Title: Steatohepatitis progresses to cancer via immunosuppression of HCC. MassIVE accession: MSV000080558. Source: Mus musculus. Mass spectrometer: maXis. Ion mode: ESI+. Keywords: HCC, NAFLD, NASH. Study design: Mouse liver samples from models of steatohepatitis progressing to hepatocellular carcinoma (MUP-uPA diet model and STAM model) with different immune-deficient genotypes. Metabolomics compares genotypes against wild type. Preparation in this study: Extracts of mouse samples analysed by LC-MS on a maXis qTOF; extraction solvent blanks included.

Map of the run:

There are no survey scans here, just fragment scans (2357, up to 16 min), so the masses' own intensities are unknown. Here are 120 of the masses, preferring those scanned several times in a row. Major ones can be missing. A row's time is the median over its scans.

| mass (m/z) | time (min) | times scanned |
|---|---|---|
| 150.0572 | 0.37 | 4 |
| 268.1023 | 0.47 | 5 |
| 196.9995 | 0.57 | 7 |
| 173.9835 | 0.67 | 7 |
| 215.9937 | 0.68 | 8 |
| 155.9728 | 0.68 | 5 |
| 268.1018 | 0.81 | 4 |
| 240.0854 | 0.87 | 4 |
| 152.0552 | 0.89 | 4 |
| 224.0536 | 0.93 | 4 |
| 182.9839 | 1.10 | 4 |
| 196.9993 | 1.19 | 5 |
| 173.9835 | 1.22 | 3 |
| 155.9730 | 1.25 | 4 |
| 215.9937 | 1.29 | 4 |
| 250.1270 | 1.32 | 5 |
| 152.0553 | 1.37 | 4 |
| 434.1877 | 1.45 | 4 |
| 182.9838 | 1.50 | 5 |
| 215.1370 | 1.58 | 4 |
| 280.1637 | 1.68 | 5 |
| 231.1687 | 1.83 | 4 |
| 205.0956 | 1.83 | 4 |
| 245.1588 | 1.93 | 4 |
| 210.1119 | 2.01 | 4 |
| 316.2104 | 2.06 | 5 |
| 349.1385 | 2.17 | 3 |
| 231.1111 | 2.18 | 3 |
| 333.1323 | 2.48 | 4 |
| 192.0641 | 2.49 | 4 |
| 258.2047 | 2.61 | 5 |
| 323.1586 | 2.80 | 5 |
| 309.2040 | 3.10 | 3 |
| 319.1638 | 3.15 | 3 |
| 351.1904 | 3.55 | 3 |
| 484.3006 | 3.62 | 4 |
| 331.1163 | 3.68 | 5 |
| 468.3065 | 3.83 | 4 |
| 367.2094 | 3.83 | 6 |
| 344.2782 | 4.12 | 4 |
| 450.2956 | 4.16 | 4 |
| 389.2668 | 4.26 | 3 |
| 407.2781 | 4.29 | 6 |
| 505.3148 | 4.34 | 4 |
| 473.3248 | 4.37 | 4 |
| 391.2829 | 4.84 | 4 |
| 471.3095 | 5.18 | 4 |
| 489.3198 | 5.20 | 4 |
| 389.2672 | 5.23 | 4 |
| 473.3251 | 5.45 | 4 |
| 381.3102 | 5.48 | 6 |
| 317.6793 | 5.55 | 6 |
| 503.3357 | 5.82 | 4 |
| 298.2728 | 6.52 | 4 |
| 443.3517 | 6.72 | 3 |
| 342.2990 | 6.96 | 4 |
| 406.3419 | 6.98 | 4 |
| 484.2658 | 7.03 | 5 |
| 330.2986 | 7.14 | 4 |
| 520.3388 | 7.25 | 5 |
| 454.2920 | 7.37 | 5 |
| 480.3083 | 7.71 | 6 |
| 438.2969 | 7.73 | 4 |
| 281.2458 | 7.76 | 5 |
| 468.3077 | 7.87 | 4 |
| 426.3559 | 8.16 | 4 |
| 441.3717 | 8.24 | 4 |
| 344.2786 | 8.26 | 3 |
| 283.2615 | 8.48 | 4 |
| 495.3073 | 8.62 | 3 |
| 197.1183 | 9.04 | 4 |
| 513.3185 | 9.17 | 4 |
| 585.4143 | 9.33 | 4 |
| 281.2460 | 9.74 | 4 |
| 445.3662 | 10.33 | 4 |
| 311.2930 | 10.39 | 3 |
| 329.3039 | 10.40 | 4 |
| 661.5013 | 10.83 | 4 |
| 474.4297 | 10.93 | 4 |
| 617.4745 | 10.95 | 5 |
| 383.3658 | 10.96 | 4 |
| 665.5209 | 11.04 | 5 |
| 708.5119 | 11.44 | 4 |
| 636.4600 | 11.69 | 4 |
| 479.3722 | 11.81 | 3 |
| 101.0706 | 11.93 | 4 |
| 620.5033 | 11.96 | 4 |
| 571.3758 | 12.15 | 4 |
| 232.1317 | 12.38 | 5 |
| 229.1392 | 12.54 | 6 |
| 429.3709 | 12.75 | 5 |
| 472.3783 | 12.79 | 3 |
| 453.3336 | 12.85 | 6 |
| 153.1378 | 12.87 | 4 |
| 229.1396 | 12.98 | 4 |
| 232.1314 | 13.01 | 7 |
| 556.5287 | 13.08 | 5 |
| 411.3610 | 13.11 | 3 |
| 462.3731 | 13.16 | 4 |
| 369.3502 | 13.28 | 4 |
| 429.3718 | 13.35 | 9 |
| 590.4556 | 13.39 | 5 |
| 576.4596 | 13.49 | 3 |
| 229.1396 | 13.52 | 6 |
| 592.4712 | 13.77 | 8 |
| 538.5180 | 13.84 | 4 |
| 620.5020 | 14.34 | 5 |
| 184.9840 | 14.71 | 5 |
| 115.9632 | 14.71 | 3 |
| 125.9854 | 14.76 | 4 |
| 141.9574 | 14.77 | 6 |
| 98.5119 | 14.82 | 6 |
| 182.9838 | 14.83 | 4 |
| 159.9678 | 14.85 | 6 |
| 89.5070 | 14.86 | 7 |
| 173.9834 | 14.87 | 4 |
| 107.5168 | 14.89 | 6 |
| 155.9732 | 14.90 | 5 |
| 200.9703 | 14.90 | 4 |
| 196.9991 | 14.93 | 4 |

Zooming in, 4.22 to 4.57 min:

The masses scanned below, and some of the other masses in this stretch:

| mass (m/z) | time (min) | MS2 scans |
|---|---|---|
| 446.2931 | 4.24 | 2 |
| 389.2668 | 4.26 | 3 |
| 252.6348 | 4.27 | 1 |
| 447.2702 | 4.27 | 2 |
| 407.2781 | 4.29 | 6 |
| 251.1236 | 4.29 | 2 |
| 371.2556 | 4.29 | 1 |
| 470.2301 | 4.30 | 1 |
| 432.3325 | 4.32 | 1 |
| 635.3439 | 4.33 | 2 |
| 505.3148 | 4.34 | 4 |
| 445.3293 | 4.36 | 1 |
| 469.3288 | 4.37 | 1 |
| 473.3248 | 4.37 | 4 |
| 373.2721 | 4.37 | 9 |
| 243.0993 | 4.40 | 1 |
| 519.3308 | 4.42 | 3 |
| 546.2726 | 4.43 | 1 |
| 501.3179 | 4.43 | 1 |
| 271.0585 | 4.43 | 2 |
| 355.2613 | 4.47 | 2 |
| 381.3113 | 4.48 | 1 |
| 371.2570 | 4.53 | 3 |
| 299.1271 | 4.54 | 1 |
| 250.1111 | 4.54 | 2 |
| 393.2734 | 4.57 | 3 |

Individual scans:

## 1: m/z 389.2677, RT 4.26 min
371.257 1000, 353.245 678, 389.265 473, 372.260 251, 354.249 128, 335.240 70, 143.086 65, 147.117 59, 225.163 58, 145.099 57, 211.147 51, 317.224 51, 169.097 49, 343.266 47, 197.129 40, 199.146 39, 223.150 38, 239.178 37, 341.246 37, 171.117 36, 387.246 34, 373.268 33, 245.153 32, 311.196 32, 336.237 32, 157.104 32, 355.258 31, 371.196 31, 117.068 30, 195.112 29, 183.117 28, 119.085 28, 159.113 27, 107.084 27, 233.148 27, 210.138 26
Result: Ion formula C24H37O4+; adduct and structure open. Confidence 1.00.
Peak assignments:
- 211.147 = C16H19+
- 225.163 = C17H21+
- 317.224 = C24H29+
- 353.245 = C24H33O2+ (2 H2O lost)
- 371.257 = C24H35O3+ (H2O lost)
- 389.265 = C24H37O4+ (precursor)
Chance of each structure:
- 0.04 3beta-Hydroxy-11-oxo-5beta-chol-8-en-24-oic Acid, CC(CCC(=O)O)C1CCC2C3=C(C(=O)CC21C)C1(C)CCC(O)CC1CC3 as [M+H]+
- 0.04 3,12-Diketocholanic acid, CC(CCC(=O)O)C1CCC2C3CCC4CC(=O)CCC4(C)C3CC(=O)C12C as [M+H]+
- 0.03 3beta,7alpha,12alpha-Trihydroxychol-5-en-24-oic Acid, CC(CCC(=O)O)C1CCC2C3C(O)C=C4CC(O)CCC4(C)C3CC(O)C12C as [M+H-H2O]+
- 0.89 not listed

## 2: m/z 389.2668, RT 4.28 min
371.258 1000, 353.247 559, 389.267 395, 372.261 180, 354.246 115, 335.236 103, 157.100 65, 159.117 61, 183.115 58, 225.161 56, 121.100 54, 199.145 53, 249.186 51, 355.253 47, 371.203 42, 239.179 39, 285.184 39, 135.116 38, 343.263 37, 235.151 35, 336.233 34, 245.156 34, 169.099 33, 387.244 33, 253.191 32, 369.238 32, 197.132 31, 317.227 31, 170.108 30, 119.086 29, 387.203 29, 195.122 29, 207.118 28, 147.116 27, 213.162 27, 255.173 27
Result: Ion formula C24H37O4+; adduct and structure open. Confidence 1.00.
Peak assignments:
- 121.100 = C9H13+
- 157.100 = C12H13+
- 159.117 = C12H15+
- 183.115 = C14H15+
- 225.161 = C17H21+
- 335.236 = C24H31O+ (3 H2O lost)
- 353.247 = C24H33O2+ (2 H2O lost)
- 371.258 = C24H35O3+ (H2O lost)
- 389.267 = C24H37O4+ (precursor)

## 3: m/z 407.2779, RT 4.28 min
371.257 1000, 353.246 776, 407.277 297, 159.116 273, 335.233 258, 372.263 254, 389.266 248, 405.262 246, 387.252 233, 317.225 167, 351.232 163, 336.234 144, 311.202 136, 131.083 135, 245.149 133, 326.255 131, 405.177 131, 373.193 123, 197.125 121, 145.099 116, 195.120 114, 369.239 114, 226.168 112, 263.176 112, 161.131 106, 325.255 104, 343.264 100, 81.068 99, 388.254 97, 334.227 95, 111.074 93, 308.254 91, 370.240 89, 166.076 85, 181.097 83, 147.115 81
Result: Ion formula C24H39O5+; adduct and structure open. Confidence 1.00. Likely class: Steroids and steroid derivatives.
Peak assignments:
- 159.116 = C12H15+
- 161.131 = C12H17+
- 317.225 = C24H29+
- 335.233 = C24H31O+
- 353.246 = C24H33O2+ (3 H2O lost)
- 371.257 = C24H35O3+ (2 H2O lost)
- 389.266 = C24H37O4+ (H2O lost)
- 407.277 = C24H39O5+ (precursor)

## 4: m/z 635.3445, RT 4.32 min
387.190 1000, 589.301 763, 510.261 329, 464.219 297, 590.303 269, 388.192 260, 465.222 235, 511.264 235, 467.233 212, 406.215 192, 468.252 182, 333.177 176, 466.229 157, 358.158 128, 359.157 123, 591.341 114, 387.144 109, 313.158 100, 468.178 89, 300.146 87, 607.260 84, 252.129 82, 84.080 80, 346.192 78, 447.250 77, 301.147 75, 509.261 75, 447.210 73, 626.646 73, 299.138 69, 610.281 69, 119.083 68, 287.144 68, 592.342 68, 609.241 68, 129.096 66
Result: Losses from the precursor: C2H6O to 589.301. By mass alone: 84.080 C5H10N+. No confident formula. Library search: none.

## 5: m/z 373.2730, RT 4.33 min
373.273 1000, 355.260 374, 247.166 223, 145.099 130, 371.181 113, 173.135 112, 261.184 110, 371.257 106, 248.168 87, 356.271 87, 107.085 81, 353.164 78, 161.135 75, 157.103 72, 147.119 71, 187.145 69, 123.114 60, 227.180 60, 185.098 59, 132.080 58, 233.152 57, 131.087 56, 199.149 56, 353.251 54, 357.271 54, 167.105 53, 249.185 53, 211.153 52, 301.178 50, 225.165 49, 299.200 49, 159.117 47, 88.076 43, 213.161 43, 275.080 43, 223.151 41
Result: Ion formula C24H37O3+; adduct and structure open.

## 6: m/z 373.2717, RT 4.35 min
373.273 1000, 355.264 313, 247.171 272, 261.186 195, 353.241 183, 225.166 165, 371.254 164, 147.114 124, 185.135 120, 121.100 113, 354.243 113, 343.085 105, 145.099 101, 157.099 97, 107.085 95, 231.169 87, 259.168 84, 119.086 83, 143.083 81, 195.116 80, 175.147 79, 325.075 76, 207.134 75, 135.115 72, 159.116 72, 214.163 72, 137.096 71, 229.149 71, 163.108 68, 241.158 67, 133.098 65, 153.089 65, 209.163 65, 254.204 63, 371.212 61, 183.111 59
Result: Ion formula C24H37O3+; adduct and structure open.

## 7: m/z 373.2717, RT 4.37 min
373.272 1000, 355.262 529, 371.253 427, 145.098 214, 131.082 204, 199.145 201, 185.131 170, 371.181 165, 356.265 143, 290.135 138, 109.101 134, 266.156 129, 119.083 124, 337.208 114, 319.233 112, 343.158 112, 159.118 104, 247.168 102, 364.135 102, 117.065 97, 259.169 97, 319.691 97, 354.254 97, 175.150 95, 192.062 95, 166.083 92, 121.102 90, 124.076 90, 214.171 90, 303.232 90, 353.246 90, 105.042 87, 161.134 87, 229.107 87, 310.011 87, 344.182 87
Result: Ion formula C24H37O3+; adduct and structure open.

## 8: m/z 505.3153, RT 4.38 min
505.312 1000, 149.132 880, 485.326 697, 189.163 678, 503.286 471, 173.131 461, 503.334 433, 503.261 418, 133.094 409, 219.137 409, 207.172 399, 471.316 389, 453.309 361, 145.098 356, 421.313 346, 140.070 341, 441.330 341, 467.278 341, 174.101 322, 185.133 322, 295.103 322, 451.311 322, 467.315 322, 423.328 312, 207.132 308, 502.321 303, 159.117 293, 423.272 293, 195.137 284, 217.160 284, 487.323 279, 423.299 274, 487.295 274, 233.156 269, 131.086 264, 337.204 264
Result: Tentative composition C29H45O7+.

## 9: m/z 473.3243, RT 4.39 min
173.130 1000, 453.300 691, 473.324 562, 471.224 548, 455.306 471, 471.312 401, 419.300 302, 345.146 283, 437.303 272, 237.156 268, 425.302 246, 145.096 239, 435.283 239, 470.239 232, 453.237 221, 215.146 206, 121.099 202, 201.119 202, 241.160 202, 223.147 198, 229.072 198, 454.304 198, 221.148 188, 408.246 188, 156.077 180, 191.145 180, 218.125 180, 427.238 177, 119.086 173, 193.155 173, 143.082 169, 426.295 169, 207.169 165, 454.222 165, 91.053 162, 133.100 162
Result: Tentative composition C29H45O5+. Much of the strong signal is not assigned to this ion.

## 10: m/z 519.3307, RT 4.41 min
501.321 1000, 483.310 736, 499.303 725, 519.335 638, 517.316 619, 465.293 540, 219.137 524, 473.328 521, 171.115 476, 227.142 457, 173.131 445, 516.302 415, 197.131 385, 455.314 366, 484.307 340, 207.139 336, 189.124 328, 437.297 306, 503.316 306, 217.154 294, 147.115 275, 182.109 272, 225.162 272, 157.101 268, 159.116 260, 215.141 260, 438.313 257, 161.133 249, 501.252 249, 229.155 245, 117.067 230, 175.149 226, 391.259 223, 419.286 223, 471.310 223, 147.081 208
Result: Losses from the precursor: CH2O2 + H2O to 455.314. By mass alone: 173.131 C13H17+, 171.115 C13H15+, 159.116 C12H15+, 157.101 C12H13+, 147.115 C11H15+. No confident formula. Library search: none.

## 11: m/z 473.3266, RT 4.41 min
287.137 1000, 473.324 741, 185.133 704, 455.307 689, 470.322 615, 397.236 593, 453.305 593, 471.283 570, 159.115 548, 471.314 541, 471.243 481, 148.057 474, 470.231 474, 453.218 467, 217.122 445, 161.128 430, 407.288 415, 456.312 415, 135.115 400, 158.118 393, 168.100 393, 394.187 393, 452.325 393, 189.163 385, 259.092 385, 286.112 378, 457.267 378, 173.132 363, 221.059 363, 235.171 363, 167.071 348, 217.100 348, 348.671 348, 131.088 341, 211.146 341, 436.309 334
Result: Tentative composition C29H45O5+. This scan alone may not settle the call. Much of the strong signal is not assigned to this ion.

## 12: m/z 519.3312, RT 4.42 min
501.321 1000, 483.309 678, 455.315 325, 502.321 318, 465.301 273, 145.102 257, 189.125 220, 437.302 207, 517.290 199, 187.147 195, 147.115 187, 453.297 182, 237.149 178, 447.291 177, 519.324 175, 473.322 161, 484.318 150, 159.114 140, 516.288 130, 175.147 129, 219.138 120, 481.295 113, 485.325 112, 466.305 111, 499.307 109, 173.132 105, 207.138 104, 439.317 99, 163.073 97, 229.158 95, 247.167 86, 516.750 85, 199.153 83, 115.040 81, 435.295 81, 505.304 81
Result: Tentative composition C30H47O7+. This scan alone may not settle the call.

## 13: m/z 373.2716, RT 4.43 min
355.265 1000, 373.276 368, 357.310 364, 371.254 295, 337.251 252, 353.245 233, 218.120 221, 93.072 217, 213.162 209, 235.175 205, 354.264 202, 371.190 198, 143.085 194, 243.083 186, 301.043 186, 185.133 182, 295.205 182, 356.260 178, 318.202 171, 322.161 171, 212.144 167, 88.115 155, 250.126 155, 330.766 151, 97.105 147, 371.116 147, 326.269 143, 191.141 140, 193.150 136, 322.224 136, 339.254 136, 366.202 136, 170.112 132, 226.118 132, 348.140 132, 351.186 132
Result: Ion formula C24H37O3+; adduct and structure open. This scan alone may not settle the call. Much of the strong signal is not assigned to this ion.

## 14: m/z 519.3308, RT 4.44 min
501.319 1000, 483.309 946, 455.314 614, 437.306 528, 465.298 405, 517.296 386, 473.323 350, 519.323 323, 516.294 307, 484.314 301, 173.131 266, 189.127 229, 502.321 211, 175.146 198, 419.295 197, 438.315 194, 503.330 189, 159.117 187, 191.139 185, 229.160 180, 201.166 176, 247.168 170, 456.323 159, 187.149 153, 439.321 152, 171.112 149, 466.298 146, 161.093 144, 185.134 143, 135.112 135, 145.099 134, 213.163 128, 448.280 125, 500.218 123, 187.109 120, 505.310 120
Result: Tentative composition C30H47O7+. This scan alone may not settle the call.

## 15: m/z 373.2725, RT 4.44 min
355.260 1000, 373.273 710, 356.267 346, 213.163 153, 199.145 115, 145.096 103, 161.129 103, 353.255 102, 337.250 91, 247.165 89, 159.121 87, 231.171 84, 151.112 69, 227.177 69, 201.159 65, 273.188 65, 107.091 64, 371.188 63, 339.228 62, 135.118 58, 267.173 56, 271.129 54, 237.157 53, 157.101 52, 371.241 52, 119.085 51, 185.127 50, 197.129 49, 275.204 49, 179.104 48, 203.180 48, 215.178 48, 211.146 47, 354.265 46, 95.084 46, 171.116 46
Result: Ion formula C24H37O3+; adduct and structure open. Confidence 0.99. Likely class: Steroids and steroid derivatives.
Peak assignments:
- 95.084 = C7H11+
- 119.085 = C9H11+
- 157.101 = C12H13+
- 171.116 = C13H15+
- 213.163 = C16H21+
- 215.178 = C16H23+
- 337.250 = C24H33O+ (2 H2O lost)
- 339.228 = C23H31O2+
- 355.260 = C24H35O2+ (H2O lost)
- 373.273 = C24H37O3+ (precursor)

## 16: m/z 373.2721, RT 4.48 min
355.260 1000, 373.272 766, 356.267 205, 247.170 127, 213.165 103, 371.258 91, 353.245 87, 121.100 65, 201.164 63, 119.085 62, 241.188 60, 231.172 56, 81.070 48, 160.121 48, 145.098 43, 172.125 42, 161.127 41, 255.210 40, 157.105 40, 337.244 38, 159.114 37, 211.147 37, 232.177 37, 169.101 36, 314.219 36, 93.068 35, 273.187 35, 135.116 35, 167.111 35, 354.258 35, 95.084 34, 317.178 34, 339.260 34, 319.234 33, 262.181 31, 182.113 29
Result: Ion C24H37O3+, likely [M+H]+ of C24H36O3; structure open. Confidence 0.74. Likely class: Steroids and steroid derivatives.
Peak assignments:
- 81.070 = C6H9+
- 119.085 = C9H11+
- 121.100 = C9H13+
- 231.172 = C16H23O+
- 255.210 = C19H27+
- 355.260 = C24H35O2+ (H2O lost)
- 356.267 = C24H36O2+•
- 373.272 = C24H37O3+ (precursor)

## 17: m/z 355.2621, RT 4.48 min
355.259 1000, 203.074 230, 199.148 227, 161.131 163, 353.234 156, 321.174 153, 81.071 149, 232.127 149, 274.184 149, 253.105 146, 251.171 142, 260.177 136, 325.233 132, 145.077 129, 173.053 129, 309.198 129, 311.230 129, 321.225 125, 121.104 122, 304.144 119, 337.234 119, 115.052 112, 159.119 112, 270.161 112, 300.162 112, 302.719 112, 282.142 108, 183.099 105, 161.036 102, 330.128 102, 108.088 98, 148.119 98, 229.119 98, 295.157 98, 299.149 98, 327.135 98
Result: Ion formula C24H35O2+; adduct and structure open. This scan alone may not settle the call. Much of the strong signal is not assigned to this ion.

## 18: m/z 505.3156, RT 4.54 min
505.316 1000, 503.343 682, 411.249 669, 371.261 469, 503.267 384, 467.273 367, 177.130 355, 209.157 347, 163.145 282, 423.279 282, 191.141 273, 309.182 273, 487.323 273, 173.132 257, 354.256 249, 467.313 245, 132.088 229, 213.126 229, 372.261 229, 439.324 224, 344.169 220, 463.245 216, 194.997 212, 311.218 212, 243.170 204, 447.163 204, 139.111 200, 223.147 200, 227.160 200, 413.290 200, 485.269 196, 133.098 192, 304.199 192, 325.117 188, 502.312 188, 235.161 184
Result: Tentative composition C29H45O7+. This scan alone may not settle the call. Much of the strong signal is not assigned to this ion.

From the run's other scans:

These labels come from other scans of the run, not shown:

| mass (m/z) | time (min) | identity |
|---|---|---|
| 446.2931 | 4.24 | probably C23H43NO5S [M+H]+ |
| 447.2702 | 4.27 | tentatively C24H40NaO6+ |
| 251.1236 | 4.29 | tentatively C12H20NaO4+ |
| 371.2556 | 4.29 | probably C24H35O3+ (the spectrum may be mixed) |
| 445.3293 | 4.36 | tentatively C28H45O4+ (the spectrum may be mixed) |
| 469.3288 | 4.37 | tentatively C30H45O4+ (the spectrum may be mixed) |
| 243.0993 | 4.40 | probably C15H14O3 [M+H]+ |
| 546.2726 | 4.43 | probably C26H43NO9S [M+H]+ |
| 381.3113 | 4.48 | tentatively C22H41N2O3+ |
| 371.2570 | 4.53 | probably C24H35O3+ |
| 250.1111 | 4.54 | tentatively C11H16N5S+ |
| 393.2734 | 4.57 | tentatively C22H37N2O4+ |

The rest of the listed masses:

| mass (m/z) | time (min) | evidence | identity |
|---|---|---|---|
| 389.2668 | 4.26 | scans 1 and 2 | C24H37O4+ |
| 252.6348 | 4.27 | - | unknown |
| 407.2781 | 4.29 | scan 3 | C24H39O5+ |
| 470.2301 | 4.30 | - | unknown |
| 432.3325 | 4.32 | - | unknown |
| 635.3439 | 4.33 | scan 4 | unknown |
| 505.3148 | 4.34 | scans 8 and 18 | tentatively C29H45O7+ |
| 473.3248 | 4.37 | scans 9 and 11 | tentatively C29H45O5+ (the spectrum may be mixed) |
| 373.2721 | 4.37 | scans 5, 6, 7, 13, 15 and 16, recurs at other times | probably C24H36O3 [M+H]+ (perhaps background, or a peak's tail) |
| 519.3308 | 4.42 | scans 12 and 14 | tentatively C30H47O7+ |
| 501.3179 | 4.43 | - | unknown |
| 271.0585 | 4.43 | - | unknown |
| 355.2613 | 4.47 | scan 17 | probably C24H35O2+ (the spectrum may be mixed) |
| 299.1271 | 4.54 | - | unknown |